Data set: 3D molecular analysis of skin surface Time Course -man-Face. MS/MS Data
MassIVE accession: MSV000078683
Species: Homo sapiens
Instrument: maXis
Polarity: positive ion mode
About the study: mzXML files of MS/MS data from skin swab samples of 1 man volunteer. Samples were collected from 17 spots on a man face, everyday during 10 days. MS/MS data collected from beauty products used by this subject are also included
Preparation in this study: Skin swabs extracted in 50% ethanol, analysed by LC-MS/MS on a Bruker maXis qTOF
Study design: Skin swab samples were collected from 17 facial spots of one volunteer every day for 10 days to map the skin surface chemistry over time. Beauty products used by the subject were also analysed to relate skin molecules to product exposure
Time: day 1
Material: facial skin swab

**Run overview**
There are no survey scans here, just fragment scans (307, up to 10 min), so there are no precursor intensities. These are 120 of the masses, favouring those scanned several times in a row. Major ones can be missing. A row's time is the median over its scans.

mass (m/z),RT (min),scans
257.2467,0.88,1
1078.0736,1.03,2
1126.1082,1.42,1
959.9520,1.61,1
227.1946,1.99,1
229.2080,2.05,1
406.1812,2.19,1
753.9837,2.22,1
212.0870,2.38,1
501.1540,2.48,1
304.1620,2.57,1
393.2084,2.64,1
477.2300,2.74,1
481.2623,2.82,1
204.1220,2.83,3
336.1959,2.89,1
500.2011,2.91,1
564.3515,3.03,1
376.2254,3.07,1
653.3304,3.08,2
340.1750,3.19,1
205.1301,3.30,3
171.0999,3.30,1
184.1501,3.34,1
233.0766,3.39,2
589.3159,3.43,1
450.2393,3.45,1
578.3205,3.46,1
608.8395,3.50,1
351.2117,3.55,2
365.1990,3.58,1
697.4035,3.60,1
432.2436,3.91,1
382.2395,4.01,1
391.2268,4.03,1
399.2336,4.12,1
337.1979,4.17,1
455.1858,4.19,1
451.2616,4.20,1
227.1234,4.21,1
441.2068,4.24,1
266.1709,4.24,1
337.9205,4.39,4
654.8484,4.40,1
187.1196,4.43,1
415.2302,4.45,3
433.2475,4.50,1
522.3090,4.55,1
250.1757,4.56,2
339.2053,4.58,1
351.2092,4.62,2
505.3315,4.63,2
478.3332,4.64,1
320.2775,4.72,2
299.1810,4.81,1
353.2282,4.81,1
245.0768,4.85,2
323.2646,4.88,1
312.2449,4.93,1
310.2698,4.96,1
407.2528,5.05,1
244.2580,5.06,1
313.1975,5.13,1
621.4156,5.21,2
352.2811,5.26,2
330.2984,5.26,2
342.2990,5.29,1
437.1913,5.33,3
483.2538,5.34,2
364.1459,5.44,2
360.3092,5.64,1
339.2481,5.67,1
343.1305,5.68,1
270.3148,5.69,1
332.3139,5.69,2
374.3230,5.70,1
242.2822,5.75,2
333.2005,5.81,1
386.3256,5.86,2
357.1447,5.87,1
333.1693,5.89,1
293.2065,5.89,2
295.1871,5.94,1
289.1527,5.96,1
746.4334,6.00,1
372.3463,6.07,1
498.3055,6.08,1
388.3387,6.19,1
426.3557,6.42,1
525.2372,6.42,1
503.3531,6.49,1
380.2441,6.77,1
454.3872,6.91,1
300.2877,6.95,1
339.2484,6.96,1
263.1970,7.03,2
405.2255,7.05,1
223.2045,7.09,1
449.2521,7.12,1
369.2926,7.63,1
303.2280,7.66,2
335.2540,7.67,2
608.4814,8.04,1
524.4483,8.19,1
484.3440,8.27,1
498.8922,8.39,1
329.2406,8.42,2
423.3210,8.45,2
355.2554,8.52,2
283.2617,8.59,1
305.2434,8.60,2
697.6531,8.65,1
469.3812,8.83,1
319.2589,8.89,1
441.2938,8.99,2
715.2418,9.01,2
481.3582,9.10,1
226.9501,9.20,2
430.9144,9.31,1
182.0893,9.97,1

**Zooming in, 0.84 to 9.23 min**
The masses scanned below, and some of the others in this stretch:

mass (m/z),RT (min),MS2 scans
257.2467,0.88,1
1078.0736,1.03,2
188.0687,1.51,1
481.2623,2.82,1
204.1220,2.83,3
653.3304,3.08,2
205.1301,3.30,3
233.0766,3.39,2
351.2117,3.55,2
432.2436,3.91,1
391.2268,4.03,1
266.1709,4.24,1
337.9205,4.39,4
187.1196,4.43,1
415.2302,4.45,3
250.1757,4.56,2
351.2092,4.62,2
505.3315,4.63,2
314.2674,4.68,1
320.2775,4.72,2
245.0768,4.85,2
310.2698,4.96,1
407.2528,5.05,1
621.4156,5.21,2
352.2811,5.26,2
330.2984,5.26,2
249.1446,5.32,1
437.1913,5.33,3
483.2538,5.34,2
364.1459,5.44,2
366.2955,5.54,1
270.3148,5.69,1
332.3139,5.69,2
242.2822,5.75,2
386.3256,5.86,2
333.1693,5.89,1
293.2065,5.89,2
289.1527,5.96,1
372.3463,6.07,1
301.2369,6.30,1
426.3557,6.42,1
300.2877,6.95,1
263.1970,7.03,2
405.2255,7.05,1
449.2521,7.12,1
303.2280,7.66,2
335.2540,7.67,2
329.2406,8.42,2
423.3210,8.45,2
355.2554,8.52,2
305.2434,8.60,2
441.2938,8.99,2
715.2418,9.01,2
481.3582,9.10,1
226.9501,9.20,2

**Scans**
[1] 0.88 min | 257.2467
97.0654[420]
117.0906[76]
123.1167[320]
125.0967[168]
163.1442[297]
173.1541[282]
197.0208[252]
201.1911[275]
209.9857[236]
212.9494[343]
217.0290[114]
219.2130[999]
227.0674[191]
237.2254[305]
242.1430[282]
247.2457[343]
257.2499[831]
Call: Tentative composition C16H33O2+. Some main peaks are unassigned, so the spectrum may be mixed.

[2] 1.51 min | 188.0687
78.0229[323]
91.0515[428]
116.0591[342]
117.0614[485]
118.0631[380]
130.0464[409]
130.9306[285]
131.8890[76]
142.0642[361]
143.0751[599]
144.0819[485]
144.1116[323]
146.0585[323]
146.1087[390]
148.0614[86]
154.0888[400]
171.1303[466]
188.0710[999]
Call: Tentative composition C11H10NO2+. A better scan would help confirm this. Some main peaks are unassigned, so the spectrum may be mixed.

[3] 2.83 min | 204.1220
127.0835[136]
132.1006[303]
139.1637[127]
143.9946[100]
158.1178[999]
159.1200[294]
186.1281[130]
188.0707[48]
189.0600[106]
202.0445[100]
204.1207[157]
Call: Tentative composition C9H18NO4+. A better scan would help confirm this.
Assigned peaks:
  132.1006 = C6H14NO2+ (loss of C3H4O2)
  158.1178 = C8H16NO2+ (loss of CH2O2)
  204.1207 = C9H18NO4+ precursor

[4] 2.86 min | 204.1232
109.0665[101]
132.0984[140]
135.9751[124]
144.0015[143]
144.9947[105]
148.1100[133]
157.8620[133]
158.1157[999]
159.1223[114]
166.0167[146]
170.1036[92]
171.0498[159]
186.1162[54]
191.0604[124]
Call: Tentative composition C9H18NO4+. A better scan would help confirm this.

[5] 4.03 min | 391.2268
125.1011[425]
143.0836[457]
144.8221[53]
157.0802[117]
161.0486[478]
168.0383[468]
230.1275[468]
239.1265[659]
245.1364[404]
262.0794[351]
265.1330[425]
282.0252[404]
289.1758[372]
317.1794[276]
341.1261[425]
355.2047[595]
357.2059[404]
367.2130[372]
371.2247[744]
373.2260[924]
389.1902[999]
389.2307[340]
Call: Tentative composition C20H33F2O5+. Some main peaks are unassigned, so the spectrum may be mixed.

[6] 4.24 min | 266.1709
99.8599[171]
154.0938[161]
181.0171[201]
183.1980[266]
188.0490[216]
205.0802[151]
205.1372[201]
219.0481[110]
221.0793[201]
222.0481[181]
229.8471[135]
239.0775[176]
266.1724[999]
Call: Tentative composition C13H25NNaO3+. This ion alone may not settle the call.

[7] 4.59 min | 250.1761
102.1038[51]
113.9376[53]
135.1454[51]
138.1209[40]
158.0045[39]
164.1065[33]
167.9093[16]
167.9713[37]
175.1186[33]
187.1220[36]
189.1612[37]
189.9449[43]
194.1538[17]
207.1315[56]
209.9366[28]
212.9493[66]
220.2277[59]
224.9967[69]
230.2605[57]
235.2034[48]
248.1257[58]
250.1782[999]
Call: Tentative composition C13H25NNaO2+. This ion alone may not settle the call.

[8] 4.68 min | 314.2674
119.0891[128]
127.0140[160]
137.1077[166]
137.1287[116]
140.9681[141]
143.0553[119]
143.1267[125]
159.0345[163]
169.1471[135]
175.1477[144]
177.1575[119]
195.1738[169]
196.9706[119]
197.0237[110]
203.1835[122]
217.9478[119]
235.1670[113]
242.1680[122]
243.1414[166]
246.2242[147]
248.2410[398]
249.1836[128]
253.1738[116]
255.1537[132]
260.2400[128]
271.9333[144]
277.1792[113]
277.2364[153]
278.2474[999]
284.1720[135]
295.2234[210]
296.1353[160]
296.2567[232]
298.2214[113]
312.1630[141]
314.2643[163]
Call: Tentative composition C18H36NO3+. Some main peaks are unassigned, so the spectrum may be mixed.

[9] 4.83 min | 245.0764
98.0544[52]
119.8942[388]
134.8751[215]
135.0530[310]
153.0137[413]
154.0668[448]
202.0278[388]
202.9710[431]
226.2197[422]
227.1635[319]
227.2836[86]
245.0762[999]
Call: Tentative composition C12H14NaO4+. This ion alone may not settle the call. Some main peaks are unassigned, so the spectrum may be mixed.

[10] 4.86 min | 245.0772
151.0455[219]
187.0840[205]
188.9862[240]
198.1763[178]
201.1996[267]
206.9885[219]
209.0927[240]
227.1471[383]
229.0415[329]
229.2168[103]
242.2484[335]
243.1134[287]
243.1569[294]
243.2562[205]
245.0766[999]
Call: The ion is C12H14NaO4+. This ion alone may not settle the call. Some main peaks are unassigned, so the spectrum may be mixed.

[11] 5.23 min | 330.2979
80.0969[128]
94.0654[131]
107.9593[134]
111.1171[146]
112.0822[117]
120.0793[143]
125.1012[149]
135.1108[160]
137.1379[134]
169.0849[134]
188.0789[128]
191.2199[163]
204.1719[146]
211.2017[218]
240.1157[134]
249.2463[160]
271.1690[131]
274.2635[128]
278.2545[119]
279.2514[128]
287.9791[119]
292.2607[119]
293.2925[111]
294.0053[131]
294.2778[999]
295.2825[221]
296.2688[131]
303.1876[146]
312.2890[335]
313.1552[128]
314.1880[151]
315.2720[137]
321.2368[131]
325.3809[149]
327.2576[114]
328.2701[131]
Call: Tentative composition C19H40NO3+. A better scan would help confirm this. Some main peaks are unassigned, so the spectrum may be mixed.

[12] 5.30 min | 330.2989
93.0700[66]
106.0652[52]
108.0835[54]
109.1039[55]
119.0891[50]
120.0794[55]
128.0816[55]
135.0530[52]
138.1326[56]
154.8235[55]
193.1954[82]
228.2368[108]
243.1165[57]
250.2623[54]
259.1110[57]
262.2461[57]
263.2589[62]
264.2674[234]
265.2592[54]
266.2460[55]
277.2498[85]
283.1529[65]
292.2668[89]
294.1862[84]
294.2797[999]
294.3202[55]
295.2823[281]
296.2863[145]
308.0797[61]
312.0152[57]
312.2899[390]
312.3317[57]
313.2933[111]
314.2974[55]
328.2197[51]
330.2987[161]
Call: Tentative composition C19H40NO3+.
Assigned peaks:
  93.0700 = C7H9+
  106.0652 = C7H8N+
  120.0794 = C8H10N+
  264.2674 = C18H34N+
  266.2460 = C17H32NO+
  277.2498 = C19H33O+ (loss of 2 H2O + NH3)
  294.2797 = C19H36NO+ (loss of 2 H2O)
  312.2899 = C19H38NO2+ (loss of H2O)
  330.2987 = C19H40NO3+ precursor

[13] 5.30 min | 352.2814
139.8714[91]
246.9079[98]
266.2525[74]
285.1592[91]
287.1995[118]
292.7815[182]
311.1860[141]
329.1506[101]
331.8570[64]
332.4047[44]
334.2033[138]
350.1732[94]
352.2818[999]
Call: Tentative composition C19H39NNaO3+. This ion alone may not settle the call.

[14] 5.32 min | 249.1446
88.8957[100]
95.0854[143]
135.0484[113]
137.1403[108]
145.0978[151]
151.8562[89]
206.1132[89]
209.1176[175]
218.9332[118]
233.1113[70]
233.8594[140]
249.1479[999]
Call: Tentative composition C13H22NaO3+. This ion alone may not settle the call.

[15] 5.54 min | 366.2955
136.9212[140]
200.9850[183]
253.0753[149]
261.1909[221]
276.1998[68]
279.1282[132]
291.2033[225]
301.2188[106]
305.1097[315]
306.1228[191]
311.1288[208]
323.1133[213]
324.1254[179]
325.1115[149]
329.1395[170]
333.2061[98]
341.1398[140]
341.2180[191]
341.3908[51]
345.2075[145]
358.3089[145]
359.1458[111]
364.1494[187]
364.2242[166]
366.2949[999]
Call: Tentative composition C20H41NNaO3+. This ion alone may not settle the call. Some main peaks are unassigned, so the spectrum may be mixed.

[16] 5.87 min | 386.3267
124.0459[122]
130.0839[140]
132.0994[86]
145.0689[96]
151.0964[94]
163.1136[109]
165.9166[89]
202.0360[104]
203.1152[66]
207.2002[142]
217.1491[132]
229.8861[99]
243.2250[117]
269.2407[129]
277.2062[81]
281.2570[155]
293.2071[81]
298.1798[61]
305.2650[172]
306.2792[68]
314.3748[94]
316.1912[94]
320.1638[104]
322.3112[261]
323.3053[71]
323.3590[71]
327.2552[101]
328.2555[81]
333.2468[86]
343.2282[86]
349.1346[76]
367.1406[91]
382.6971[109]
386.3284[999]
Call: Tentative composition C22H44NO4+.

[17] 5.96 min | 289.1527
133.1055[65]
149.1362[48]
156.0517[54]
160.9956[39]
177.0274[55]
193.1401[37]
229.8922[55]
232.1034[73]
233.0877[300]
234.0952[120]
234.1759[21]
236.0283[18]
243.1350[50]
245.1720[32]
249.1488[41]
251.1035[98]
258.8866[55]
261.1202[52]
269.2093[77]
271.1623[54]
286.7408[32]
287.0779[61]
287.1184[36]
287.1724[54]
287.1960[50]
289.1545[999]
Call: Tentative composition C12H27NaO4P+. A better scan would help confirm this.

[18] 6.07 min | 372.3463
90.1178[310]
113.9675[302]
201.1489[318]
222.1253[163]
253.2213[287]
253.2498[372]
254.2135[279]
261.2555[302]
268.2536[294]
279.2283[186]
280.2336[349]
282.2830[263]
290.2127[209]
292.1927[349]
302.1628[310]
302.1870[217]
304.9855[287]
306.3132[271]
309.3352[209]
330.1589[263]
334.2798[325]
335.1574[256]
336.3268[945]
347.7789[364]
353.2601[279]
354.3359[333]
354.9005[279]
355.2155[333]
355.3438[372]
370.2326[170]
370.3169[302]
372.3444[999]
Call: Tentative composition C22H46NO3+. Some main peaks are unassigned, so the spectrum may be mixed.

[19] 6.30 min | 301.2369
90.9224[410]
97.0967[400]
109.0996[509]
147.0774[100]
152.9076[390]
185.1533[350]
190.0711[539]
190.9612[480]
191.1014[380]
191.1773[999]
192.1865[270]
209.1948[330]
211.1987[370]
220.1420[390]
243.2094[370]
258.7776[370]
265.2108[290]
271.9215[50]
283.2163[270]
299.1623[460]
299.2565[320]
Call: Tentative composition C17H33O4+. A better scan would help confirm this. Some main peaks are unassigned, so the spectrum may be mixed.

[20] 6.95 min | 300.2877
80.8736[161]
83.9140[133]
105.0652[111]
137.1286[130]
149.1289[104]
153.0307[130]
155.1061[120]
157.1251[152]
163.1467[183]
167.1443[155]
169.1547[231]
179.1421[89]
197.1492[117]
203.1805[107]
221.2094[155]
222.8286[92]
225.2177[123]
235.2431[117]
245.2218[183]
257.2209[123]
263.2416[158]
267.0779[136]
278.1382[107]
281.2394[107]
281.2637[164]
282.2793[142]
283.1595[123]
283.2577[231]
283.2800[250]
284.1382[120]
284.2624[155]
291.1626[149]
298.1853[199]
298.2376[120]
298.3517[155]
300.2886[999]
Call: Tentative composition C18H38NO2+. A better scan would help confirm this. Some main peaks are unassigned, so the spectrum may be mixed.

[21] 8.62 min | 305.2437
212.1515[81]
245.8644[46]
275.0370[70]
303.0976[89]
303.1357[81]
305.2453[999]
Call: Tentative composition C18H34NaO2+. This ion alone may not settle the call.

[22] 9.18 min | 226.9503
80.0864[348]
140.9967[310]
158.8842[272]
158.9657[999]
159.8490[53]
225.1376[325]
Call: Likely salt cluster ion. A better scan would help confirm this.

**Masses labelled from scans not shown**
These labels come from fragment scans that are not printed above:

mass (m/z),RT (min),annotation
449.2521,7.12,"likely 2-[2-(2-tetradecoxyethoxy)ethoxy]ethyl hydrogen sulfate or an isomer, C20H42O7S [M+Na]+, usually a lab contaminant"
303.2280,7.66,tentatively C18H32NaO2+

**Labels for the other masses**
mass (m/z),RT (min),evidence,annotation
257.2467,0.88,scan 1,tentatively C16H33O2+ (the spectrum may be mixed)
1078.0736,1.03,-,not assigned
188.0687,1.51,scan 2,tentatively C11H10NO2+ (the spectrum may be mixed)
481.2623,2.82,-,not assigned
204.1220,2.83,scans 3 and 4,tentatively C9H18NO4+
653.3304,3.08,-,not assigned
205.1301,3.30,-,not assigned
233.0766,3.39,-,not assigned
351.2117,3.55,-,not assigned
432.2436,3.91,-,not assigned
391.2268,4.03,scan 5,tentatively C20H33F2O5+ (the spectrum may be mixed)
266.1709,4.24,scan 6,tentatively C13H25NNaO3+
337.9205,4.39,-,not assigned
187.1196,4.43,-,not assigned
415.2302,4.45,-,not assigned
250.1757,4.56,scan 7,tentatively C13H25NNaO2+
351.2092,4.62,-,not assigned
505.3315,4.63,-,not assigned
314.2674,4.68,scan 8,tentatively C18H36NO3+ (the spectrum may be mixed)
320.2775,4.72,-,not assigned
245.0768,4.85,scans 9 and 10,tentatively C12H14NaO4+ (the spectrum may be mixed)
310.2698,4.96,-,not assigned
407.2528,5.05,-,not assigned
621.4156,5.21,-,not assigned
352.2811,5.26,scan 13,tentatively C19H39NNaO3+
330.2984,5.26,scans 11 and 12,tentatively C19H40NO3+ (the spectrum may be mixed)
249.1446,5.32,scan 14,tentatively C13H22NaO3+
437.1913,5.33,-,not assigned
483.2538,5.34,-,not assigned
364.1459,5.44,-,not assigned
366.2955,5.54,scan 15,tentatively C20H41NNaO3+ (the spectrum may be mixed)
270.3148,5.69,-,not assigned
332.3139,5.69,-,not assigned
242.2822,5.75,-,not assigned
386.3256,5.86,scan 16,tentatively C22H44NO4+
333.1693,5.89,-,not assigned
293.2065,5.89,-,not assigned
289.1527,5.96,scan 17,tentatively C12H27NaO4P+
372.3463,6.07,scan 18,tentatively C22H46NO3+ (the spectrum may be mixed)
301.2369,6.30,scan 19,tentatively C17H33O4+ (the spectrum may be mixed)
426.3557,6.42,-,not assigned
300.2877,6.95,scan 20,tentatively C18H38NO2+ (the spectrum may be mixed)
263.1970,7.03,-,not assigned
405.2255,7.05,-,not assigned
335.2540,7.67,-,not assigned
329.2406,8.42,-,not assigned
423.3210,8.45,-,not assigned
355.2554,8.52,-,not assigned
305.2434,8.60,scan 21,tentatively C18H34NaO2+
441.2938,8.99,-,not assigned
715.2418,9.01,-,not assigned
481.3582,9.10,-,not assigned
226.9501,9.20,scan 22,probably a salt cluster ion